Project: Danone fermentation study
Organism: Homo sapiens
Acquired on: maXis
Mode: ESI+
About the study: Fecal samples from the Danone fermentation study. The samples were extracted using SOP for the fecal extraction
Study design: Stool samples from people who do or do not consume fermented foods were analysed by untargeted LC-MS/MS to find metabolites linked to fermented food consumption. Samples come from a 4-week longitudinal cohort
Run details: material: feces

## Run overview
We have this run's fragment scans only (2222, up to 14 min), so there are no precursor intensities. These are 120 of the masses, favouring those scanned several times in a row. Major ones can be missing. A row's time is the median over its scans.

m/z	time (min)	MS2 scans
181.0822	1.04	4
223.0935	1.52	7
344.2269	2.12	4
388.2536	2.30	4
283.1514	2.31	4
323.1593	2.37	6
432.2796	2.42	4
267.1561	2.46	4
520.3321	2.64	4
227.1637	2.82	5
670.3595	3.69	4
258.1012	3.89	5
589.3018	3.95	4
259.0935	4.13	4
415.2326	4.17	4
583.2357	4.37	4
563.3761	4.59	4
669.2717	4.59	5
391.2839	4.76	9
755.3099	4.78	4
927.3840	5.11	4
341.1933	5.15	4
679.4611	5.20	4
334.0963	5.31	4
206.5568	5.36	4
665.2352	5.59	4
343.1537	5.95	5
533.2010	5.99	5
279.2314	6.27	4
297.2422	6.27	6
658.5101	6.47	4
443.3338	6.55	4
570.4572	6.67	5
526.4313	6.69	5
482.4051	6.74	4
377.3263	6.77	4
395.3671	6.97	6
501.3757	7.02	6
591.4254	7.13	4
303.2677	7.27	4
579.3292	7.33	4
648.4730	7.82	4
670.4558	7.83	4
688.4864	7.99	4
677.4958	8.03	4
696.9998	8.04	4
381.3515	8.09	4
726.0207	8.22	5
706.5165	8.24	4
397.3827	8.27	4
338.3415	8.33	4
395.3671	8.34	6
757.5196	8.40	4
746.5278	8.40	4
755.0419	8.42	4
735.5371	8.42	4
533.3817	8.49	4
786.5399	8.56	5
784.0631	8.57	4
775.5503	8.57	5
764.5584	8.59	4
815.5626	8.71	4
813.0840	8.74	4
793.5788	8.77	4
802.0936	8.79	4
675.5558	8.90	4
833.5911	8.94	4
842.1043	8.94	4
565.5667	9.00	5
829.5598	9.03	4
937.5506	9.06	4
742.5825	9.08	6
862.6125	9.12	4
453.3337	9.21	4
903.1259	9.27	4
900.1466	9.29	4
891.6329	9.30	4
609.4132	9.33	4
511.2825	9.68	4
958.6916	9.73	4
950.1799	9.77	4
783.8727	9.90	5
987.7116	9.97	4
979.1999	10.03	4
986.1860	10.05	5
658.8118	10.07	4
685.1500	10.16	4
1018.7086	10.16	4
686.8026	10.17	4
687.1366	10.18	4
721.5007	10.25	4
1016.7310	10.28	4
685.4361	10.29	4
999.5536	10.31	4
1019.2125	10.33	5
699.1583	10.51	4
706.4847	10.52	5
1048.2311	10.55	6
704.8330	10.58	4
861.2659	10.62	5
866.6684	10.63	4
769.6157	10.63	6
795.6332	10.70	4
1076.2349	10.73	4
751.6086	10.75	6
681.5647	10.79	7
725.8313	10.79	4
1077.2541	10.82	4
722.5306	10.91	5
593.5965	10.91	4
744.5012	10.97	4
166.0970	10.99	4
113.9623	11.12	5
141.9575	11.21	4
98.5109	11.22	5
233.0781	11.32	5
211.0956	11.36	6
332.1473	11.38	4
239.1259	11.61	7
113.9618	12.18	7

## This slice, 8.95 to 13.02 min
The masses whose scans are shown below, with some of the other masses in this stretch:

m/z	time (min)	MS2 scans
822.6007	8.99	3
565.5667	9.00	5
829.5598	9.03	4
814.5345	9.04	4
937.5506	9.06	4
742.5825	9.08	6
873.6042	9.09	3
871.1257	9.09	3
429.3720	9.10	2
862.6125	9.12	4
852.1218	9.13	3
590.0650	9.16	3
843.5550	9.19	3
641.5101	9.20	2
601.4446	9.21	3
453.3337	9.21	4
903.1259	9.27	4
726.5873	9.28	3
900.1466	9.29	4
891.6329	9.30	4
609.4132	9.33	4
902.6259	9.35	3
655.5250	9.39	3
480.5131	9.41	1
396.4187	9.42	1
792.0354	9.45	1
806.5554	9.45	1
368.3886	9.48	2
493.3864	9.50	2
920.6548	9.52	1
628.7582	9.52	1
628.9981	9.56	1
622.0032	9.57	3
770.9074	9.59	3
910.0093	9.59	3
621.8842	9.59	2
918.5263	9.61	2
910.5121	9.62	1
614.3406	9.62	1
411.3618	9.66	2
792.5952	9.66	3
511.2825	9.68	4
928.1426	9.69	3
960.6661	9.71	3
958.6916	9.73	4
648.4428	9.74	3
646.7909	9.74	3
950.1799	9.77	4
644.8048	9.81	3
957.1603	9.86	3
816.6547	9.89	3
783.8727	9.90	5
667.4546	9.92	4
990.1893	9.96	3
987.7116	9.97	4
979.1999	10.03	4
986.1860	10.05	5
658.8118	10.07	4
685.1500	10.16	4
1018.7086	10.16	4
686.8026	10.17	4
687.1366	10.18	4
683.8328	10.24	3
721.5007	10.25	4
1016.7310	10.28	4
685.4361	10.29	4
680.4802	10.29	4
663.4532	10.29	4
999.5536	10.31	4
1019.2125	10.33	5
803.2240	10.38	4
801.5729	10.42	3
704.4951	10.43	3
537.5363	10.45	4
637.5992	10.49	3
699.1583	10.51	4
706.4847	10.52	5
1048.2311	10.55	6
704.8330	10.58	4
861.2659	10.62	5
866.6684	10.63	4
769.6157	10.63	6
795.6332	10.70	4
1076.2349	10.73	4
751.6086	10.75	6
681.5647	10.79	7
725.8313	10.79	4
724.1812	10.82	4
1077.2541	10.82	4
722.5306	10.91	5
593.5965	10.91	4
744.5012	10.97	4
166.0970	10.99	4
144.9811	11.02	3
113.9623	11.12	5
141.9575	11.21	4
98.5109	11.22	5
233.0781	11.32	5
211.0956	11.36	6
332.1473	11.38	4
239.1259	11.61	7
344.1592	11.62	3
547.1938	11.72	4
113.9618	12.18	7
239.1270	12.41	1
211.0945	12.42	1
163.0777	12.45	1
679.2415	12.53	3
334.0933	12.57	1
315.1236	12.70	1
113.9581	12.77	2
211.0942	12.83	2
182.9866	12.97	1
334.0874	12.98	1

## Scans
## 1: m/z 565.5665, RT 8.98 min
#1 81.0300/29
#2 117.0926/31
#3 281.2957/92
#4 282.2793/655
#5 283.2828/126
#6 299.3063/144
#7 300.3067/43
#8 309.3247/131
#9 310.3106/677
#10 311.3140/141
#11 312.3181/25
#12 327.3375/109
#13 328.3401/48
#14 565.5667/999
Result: [M+H]+ of C36H72N2O2; probably N-[2-(hexadecanoylamino)ethyl]octadecanamide, CCCCCCCCCCCCCCCCCC(=O)NCCNC(=O)CCCCCCCCCCCCCCC or a near isomer. (p = 0.72).
Annotated peaks:
281.2957 C18H37N2+
282.2793 C18H36NO+
299.3063 C18H39N2O+
309.3247 C20H41N2+
310.3106 C20H40NO+
327.3375 C20H43N2O+
565.5667 C36H73N2O2+ precursor

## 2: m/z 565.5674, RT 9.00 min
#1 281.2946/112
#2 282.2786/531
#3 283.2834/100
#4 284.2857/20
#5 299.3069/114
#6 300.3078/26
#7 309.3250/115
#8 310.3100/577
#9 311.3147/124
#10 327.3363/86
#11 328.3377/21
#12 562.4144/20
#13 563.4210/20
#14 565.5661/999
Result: Tentatively N-[2-(hexadecanoylamino)ethyl]octadecanamide, CCCCCCCCCCCCCCCCCC(=O)NCCNC(=O)CCCCCCCCCCCCCCC or a related isomer (C36H72N2O2, [M+H]+). This scan alone may not settle the call. (p = 0.69).
Annotated peaks:
281.2946 C18H37N2+
282.2786 C18H36NO+
309.3250 C20H41N2+
310.3100 C20H40NO+
327.3363 C20H43N2O+
565.5661 C36H73N2O2+ precursor

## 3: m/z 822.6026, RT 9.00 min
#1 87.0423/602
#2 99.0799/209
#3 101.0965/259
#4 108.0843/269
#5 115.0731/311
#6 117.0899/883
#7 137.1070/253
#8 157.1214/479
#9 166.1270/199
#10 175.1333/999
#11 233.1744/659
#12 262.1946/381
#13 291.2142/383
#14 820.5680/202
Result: Small ions: 137.1070 C8H13N2+, 101.0965 C6H13O+. No confident formula. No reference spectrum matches.

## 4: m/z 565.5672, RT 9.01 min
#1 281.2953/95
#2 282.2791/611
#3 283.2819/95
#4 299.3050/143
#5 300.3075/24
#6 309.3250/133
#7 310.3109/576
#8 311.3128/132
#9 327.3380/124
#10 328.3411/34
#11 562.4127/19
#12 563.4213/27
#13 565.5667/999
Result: [M+H]+ of C36H72N2O2; probably N-[2-(hexadecanoylamino)ethyl]octadecanamide, CCCCCCCCCCCCCCCCCC(=O)NCCNC(=O)CCCCCCCCCCCCCCC or a near isomer. (p = 0.73).
Annotated peaks:
281.2953 C18H37N2+
282.2791 C18H36NO+
299.3050 C18H39N2O+
309.3250 C20H41N2+
310.3109 C20H40NO+
327.3380 C20H43N2O+
565.5667 C36H73N2O2+ precursor

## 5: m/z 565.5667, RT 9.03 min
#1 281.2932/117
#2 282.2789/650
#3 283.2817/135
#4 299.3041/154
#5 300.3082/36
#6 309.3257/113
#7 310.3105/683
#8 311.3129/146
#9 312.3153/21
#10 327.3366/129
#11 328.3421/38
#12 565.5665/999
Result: [M+H]+ of C36H72N2O2; probably N-[2-(hexadecanoylamino)ethyl]octadecanamide, CCCCCCCCCCCCCCCCCC(=O)NCCNC(=O)CCCCCCCCCCCCCCC or a near isomer. (p = 0.73). Class: Fatty Acyls.
Annotated peaks:
282.2789 C18H36NO+
299.3041 C18H39N2O+
309.3257 C20H41N2+
310.3105 C20H40NO+
327.3366 C20H43N2O+
565.5665 C36H73N2O2+ precursor

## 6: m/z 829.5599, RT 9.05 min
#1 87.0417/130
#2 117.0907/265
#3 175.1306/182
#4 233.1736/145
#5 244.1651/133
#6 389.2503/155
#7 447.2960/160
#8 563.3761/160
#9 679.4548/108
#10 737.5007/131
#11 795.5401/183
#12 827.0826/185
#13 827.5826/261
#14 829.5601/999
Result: Small ions: 117.0907 C6H13O2+. No confident formula. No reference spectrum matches.

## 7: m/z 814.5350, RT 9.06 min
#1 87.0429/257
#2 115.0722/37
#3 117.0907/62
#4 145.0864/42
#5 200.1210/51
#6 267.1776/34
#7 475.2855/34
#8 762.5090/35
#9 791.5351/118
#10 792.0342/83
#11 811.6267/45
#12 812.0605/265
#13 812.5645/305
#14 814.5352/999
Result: Small ions: 145.0864 C7H13O3+, 117.0907 C6H13O2+. No confident formula. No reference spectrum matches.

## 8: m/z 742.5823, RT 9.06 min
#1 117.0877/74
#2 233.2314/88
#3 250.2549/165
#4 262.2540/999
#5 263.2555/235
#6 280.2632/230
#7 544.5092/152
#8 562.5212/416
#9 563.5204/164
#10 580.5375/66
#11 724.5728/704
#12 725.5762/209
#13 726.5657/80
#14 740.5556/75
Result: Composition C42H80NO9+; not identified further. This scan alone may not settle the call. (p = 0.96).
Annotated peaks:
280.2632 C18H34NO+
544.5092 C36H66NO2+
562.5212 C36H68NO3+
563.5204 C40H67O+
724.5728 C42H78NO8+ (loss of H2O)

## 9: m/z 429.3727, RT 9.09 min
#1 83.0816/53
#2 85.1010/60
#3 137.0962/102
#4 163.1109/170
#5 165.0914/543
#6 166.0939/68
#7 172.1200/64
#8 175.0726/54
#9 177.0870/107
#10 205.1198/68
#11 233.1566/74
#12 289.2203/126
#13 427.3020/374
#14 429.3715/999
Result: Composition C29H49O2+; not identified further.

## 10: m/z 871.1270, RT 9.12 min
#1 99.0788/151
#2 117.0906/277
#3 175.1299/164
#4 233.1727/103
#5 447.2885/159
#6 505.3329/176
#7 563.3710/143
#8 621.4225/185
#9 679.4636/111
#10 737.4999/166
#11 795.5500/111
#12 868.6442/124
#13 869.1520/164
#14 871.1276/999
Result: Small ions: 117.0906 C6H13O2+. No confident formula. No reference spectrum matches.

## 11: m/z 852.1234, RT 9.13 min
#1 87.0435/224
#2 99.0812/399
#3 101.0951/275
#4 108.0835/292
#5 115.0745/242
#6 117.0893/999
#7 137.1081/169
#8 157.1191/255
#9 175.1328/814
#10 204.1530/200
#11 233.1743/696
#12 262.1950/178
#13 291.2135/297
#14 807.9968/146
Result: Small ions: 87.0435 C4H7O2+. No confident formula. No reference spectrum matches.

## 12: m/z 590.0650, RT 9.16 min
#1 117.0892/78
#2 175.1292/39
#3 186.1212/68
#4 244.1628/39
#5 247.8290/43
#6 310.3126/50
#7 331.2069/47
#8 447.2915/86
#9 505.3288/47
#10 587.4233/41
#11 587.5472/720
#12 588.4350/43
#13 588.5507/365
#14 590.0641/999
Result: Reads as inorganic or metal-containing ion. (p = 0.80)

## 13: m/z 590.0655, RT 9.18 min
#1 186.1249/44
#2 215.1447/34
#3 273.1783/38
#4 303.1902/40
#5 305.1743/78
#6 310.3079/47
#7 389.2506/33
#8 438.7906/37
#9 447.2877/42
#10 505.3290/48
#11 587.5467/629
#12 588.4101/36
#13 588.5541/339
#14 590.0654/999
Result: Reads as inorganic or metal-containing ion. This scan alone may not settle the call. (p = 0.78)

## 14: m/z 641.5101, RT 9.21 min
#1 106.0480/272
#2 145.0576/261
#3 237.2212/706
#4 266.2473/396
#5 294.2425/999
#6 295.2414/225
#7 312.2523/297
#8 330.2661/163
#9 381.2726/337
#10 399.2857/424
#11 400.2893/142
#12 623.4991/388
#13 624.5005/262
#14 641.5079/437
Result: Likely formula C36H68N2O7 ([M+H]+, ion C36H69N2O7+). (p = 0.98).
Structure candidates for C36H68N2O7 [M+H]+, most likely first:
Topostin D (D640), CCCCCCCCCCCCCC(CC(=O)NCC(=O)NC(CO)C(=O)O)OC(=O)CCCCCCCCCCCC(C)C, p=0.14
CC(C)CCCCCCCCCCCC(=O)OC(CCCCCCCCCCC(C)C)CC(=O)NCC(=O)NC(CO)C(=O)O, p=0.14
NAGlySer 15:0/16:0, CCCCCCCCCCCCCCC(=O)OC(CCCCCCCC)CCCCCCC(=O)NCC(=O)NC(CO)C(=O)O, p=0.04
not listed, p=0.68
Annotated peaks:
237.2212 C16H29O+
266.2473 C17H32NO+
294.2425 C18H32NO2+
295.2414 C22H31+
312.2523 C18H34NO3+
330.2661 C21H34N2O+•
381.2726 C21H37N2O4+
399.2857 C21H39N2O5+
623.4991 C36H67N2O6+ (loss of H2O)
641.5079 C36H69N2O7+ precursor

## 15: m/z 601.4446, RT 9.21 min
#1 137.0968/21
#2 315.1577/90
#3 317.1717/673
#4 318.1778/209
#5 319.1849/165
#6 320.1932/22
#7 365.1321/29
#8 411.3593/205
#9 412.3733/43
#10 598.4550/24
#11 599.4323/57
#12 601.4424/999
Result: Ion formula probably C37H61O6+. This scan alone may not settle the call.

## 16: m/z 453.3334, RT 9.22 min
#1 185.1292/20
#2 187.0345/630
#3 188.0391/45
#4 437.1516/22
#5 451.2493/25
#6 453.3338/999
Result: Ion formula probably C30H45O3+. This scan alone may not settle the call.

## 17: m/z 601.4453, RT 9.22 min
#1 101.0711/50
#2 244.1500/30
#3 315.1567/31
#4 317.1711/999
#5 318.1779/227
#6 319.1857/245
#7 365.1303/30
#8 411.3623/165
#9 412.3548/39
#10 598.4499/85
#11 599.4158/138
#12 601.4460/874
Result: Ion formula probably C37H61O6+. This scan alone may not settle the call. Some main peaks are unassigned, so the spectrum may be mixed.

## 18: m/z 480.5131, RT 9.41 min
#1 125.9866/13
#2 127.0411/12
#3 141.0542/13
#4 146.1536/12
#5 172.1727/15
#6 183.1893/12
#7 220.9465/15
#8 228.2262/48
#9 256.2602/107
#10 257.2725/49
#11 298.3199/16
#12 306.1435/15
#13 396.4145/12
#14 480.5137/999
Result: Ion formula probably C32H66NO+. This scan alone may not settle the call.

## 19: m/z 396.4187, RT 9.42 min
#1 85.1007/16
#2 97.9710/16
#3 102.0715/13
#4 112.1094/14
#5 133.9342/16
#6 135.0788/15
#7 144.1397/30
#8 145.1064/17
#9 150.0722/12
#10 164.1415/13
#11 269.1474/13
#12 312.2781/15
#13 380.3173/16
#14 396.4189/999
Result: Ion formula probably C26H54NO+. This scan alone may not settle the call.

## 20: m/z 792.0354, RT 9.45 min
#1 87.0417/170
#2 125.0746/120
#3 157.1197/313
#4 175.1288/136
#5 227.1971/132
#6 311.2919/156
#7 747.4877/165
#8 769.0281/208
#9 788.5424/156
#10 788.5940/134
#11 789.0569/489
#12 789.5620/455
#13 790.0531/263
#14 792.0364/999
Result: No confident formula. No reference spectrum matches.

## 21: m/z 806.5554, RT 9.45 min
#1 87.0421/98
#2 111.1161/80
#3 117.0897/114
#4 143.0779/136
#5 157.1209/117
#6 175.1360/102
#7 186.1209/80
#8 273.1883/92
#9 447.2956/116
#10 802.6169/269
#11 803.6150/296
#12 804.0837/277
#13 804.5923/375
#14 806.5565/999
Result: Small ions: 111.1161 C8H15+. No confident formula. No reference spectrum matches.

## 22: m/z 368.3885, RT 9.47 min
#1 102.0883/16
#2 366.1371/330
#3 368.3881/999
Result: Ion formula probably C24H50NO+. The call may need more than this one scan.

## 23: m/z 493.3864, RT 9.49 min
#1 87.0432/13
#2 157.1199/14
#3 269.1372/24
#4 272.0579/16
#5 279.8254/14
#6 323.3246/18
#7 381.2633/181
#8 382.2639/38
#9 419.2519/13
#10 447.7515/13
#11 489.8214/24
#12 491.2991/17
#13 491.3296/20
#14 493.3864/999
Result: Ion formula probably C28H54NaO5+. This scan alone may not settle the call.

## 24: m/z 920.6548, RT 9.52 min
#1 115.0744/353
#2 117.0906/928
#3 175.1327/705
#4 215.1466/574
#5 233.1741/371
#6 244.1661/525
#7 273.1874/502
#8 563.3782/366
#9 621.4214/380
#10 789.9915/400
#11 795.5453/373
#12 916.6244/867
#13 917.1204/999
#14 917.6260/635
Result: No confident formula. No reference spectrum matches.

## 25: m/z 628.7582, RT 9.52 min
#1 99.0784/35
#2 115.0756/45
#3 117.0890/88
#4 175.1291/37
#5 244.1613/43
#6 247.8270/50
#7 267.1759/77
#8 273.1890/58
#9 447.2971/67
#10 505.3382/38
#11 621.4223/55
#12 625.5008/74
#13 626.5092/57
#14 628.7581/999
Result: Reads as inorganic or metal-containing ion. This scan alone may not settle the call. (p = 0.59)

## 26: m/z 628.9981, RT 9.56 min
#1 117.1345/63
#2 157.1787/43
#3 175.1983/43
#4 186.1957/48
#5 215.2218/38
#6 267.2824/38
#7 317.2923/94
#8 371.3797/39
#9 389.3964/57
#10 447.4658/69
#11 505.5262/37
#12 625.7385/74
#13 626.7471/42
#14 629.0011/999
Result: No confident formula. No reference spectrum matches.

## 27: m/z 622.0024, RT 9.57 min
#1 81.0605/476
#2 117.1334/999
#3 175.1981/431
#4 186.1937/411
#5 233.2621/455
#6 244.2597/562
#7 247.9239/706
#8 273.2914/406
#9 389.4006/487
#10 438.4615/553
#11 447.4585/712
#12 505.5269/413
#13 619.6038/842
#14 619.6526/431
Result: No confident formula. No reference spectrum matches.

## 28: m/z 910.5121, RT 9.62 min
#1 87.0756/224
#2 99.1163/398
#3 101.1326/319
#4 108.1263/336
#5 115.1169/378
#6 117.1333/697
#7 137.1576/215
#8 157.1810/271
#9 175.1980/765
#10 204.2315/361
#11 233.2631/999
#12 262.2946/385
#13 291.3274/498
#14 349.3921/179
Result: Small ions: 101.1326 C7H17+, 99.1163 C7H15+. No confident formula. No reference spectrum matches.

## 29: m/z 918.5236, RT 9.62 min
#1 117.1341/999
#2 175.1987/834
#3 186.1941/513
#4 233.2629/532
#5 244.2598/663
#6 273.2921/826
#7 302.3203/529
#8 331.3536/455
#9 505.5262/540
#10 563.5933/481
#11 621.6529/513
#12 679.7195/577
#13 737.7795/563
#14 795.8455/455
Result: No confident formula. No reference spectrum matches.

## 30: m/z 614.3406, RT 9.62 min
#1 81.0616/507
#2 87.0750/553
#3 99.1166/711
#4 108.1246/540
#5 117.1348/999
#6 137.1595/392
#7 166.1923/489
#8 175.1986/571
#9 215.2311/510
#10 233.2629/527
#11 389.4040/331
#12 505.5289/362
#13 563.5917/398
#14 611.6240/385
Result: Small ions: 99.1166 C7H15+. No confident formula. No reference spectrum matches.

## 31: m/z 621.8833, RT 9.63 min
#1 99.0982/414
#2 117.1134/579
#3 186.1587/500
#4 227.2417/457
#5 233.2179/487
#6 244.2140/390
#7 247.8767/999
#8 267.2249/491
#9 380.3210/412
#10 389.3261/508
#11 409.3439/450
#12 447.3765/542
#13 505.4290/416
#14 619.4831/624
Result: Small ions: 117.1134 C4H13N4+. No confident formula. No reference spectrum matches.

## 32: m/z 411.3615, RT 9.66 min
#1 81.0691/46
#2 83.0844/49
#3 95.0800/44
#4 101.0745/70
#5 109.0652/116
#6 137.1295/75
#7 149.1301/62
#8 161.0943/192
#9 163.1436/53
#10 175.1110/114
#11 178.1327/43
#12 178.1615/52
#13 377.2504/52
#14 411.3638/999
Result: Ion formula probably C29H47O+. This scan alone may not settle the call.

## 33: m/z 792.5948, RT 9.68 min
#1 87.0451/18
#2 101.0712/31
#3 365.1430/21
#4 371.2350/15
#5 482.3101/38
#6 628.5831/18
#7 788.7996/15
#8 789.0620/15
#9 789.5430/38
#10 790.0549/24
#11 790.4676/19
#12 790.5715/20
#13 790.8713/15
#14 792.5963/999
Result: Ion formula probably C44H83NNaO9+. Another ion of the same compound would help confirm this.

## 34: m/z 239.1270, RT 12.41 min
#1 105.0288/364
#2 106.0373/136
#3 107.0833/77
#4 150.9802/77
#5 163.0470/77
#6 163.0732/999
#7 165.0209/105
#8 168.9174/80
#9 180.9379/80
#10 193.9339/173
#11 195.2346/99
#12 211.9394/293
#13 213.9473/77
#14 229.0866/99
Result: Composition C13H19O4+; not identified further. This scan alone may not settle the call. Some main peaks are unassigned, so the spectrum may be mixed.

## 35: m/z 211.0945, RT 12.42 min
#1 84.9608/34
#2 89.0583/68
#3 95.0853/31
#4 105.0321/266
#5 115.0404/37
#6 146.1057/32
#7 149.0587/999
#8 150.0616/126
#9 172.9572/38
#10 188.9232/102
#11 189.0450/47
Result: Ion formula probably C9H16NaO4+. This scan alone may not settle the call.

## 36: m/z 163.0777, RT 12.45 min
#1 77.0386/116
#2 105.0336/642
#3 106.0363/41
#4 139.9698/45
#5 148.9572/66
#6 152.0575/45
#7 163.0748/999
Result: Likely formula C10H10O2 ([M+H]+, ion C10H11O2+). (p = 0.76).
Structure candidates for C10H10O2 [M+H]+, most likely first:
Allyl benzoate, C=CCOC(=O)c1ccccc1, p=0.08
Benzoylacetone, CC(=O)CC(=O)c1ccccc1, p=0.08
1-(7-methoxycyclohepta-1,3,4,6-tetraen-1-yl)ethanone, COC1=CC=C=CC=C1C(C)=O, p=0.08
[6-(2-methoxyethenyl)cyclohexa-2,4-dien-1-ylidene]methanone, COC=CC1C=CC=CC1=C=O, p=0.05
1-hexa-1,3,5-triynoxybutan-2-ol, C#CC#CC#COCC(O)CC, p=0.05
not listed, p=0.66
Annotated peaks:
77.0386 C6H5+ (loss of C4H6O2)
105.0336 C7H5O+ (loss of C3H6O)
163.0748 C10H11O2+ precursor

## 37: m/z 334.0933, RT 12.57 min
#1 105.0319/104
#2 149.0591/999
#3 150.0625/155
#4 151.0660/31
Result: No confident formula. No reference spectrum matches.

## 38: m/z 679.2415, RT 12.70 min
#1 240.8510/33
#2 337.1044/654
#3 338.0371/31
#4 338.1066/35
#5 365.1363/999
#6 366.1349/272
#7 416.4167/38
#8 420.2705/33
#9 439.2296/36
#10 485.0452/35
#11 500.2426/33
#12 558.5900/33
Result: Ion formula probably C35H35N8O5S+. This scan alone may not settle the call. (p = 0.64).
Structure candidates for C35H34N8O5S [M+H]+, most likely first:
[C-]#[N+]C(=Cc1cc2c(s1)-c1ccc(N(C)CCOC(=O)NCc3ccc(COc4nc(N)nc5nc[nH]c45)cc3)cc1C2(C)C)C(=O)OC, p=0.17
COC(=O)C(C#N)=Cc1cc2c(s1)-c1ccc(N(C)CCOC(=O)NCc3ccc(COc4nc(N)nc5nc[nH]c45)cc3)cc1C2(C)C, p=0.09
not listed, p=0.74

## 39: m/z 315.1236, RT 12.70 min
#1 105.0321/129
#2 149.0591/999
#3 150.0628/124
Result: [M+H]+ of C18H18O5; probably Diethylene glycol dibenzoate, O=C(OCCOCCOC(=O)c1ccccc1)c1ccccc1 or a near isomer. (p = 0.89).
Structure candidates for C18H18O5 [M+H]+, most likely first:
Diethylene glycol dibenzoate, O=C(OCCOCCOC(=O)c1ccccc1)c1ccccc1, p=0.42
not listed, p=0.58
Annotated peaks:
149.0591 C9H9O2+

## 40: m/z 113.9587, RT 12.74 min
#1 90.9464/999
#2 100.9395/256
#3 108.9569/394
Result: Reads as inorganic or metal-containing ion. (p = 0.80)

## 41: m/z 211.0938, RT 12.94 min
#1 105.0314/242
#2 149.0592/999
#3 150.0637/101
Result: Ion formula probably C9H16NaO4+. The call may need more than this one scan.

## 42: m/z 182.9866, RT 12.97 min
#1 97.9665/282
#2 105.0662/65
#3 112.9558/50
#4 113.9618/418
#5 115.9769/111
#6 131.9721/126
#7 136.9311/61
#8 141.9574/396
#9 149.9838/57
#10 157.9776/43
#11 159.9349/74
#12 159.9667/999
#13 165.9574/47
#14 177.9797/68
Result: Reads as inorganic or metal-containing ion. (p = 0.80)

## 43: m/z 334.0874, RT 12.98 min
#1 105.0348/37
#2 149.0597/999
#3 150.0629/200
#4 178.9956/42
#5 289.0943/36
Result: Ranked ion formulas (unconfirmed): C11H16N3O9+, score 0.13. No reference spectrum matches.

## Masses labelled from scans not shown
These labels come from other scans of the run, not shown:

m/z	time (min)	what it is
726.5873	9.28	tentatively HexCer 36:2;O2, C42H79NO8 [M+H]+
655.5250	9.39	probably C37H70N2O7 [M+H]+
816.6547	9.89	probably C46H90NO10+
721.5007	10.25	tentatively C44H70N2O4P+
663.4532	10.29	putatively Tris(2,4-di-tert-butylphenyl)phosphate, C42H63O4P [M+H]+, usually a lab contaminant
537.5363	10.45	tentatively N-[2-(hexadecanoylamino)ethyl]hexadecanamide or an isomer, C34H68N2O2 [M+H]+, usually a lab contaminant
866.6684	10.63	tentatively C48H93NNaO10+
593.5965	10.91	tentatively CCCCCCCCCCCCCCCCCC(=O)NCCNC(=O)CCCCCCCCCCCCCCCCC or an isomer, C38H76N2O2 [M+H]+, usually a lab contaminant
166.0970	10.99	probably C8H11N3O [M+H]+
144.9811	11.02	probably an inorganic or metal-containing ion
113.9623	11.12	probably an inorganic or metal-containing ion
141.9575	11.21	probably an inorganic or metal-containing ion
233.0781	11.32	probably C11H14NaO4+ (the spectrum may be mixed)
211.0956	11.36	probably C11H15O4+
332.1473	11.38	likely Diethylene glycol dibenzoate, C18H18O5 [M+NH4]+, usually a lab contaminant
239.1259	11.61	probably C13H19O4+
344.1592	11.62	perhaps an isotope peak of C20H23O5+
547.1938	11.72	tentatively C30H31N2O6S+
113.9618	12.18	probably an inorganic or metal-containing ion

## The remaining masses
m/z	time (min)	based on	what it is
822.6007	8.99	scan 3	unknown
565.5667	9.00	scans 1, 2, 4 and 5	likely N-[2-(hexadecanoylamino)ethyl]octadecanamide or an isomer, C36H72N2O2 [M+H]+, usually a lab contaminant
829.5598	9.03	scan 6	unknown
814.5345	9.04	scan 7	unknown
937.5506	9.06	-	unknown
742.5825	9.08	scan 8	probably C42H80NO9+
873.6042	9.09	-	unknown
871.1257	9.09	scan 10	unknown
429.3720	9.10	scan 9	probably C29H49O2+
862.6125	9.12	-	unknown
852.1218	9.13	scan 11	unknown
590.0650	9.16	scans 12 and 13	probably an inorganic or metal-containing ion
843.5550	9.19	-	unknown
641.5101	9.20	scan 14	probably C36H68N2O7 [M+H]+
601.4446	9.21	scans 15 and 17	tentatively C37H61O6+
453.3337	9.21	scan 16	tentatively C30H45O3+
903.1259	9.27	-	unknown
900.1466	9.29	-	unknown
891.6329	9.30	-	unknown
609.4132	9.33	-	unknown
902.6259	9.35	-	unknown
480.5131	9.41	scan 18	tentatively C32H66NO+
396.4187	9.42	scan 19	tentatively C26H54NO+
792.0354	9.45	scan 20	unknown
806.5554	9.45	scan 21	unknown
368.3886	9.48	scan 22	tentatively C24H50NO+
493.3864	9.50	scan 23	tentatively C28H54NaO5+
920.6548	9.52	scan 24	unknown
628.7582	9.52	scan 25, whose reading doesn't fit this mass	unknown
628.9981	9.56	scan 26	unknown
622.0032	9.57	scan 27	unknown
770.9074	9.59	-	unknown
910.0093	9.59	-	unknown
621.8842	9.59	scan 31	unknown
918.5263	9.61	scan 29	unknown
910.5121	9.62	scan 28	unknown
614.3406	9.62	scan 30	unknown
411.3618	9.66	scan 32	tentatively C29H47O+
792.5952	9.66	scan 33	tentatively C44H83NNaO9+
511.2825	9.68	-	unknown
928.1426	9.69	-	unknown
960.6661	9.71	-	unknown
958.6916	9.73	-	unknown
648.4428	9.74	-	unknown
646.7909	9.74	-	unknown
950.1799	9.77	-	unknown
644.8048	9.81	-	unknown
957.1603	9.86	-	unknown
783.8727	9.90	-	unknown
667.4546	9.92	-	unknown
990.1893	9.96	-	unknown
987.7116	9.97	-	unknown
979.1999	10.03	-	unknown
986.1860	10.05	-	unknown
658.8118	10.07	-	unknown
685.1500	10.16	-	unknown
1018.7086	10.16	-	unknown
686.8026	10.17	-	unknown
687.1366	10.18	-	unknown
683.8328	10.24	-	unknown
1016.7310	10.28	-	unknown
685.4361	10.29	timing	probably [M+Na]+ of the molecule that gives 663.4532 (putatively Tris(2,4-di-tert-butylphenyl)phosphate), usually a lab contaminant
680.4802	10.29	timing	probably [M+NH4]+ of the molecule that gives 663.4532 (putatively Tris(2,4-di-tert-butylphenyl)phosphate), usually a lab contaminant
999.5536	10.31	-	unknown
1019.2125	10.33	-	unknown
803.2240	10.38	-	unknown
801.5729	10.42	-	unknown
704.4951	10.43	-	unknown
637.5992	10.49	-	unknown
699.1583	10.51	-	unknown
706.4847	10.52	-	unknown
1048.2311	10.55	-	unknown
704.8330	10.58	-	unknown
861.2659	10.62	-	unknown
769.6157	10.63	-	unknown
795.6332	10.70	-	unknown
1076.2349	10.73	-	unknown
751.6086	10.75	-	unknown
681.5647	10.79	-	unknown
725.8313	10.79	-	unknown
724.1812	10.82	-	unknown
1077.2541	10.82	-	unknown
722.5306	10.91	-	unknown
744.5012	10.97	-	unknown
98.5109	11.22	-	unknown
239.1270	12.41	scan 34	probably C13H19O4+ (the spectrum may be mixed)
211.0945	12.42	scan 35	tentatively C9H16NaO4+
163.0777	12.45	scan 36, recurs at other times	probably C10H10O2 [M+H]+ (perhaps background, or a peak's tail)
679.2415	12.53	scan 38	tentatively C35H35N8O5S+
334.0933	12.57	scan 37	unknown
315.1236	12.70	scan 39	likely Diethylene glycol dibenzoate or an isomer, C18H18O5 [M+H]+, usually a lab contaminant
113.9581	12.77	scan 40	probably an inorganic or metal-containing ion
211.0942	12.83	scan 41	tentatively C9H16NaO4+
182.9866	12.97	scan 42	probably an inorganic or metal-containing ion
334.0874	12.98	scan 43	unknown

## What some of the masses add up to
- At 10.29 min, 3 masses probably come from one molecule, putatively Tris(2,4-di-tert-butylphenyl)phosphate (C42H63O4P), usually a lab contaminant: 663.4532 [M+H]+, 685.4361 [M+Na]+ and 680.4802 [M+NH4]+.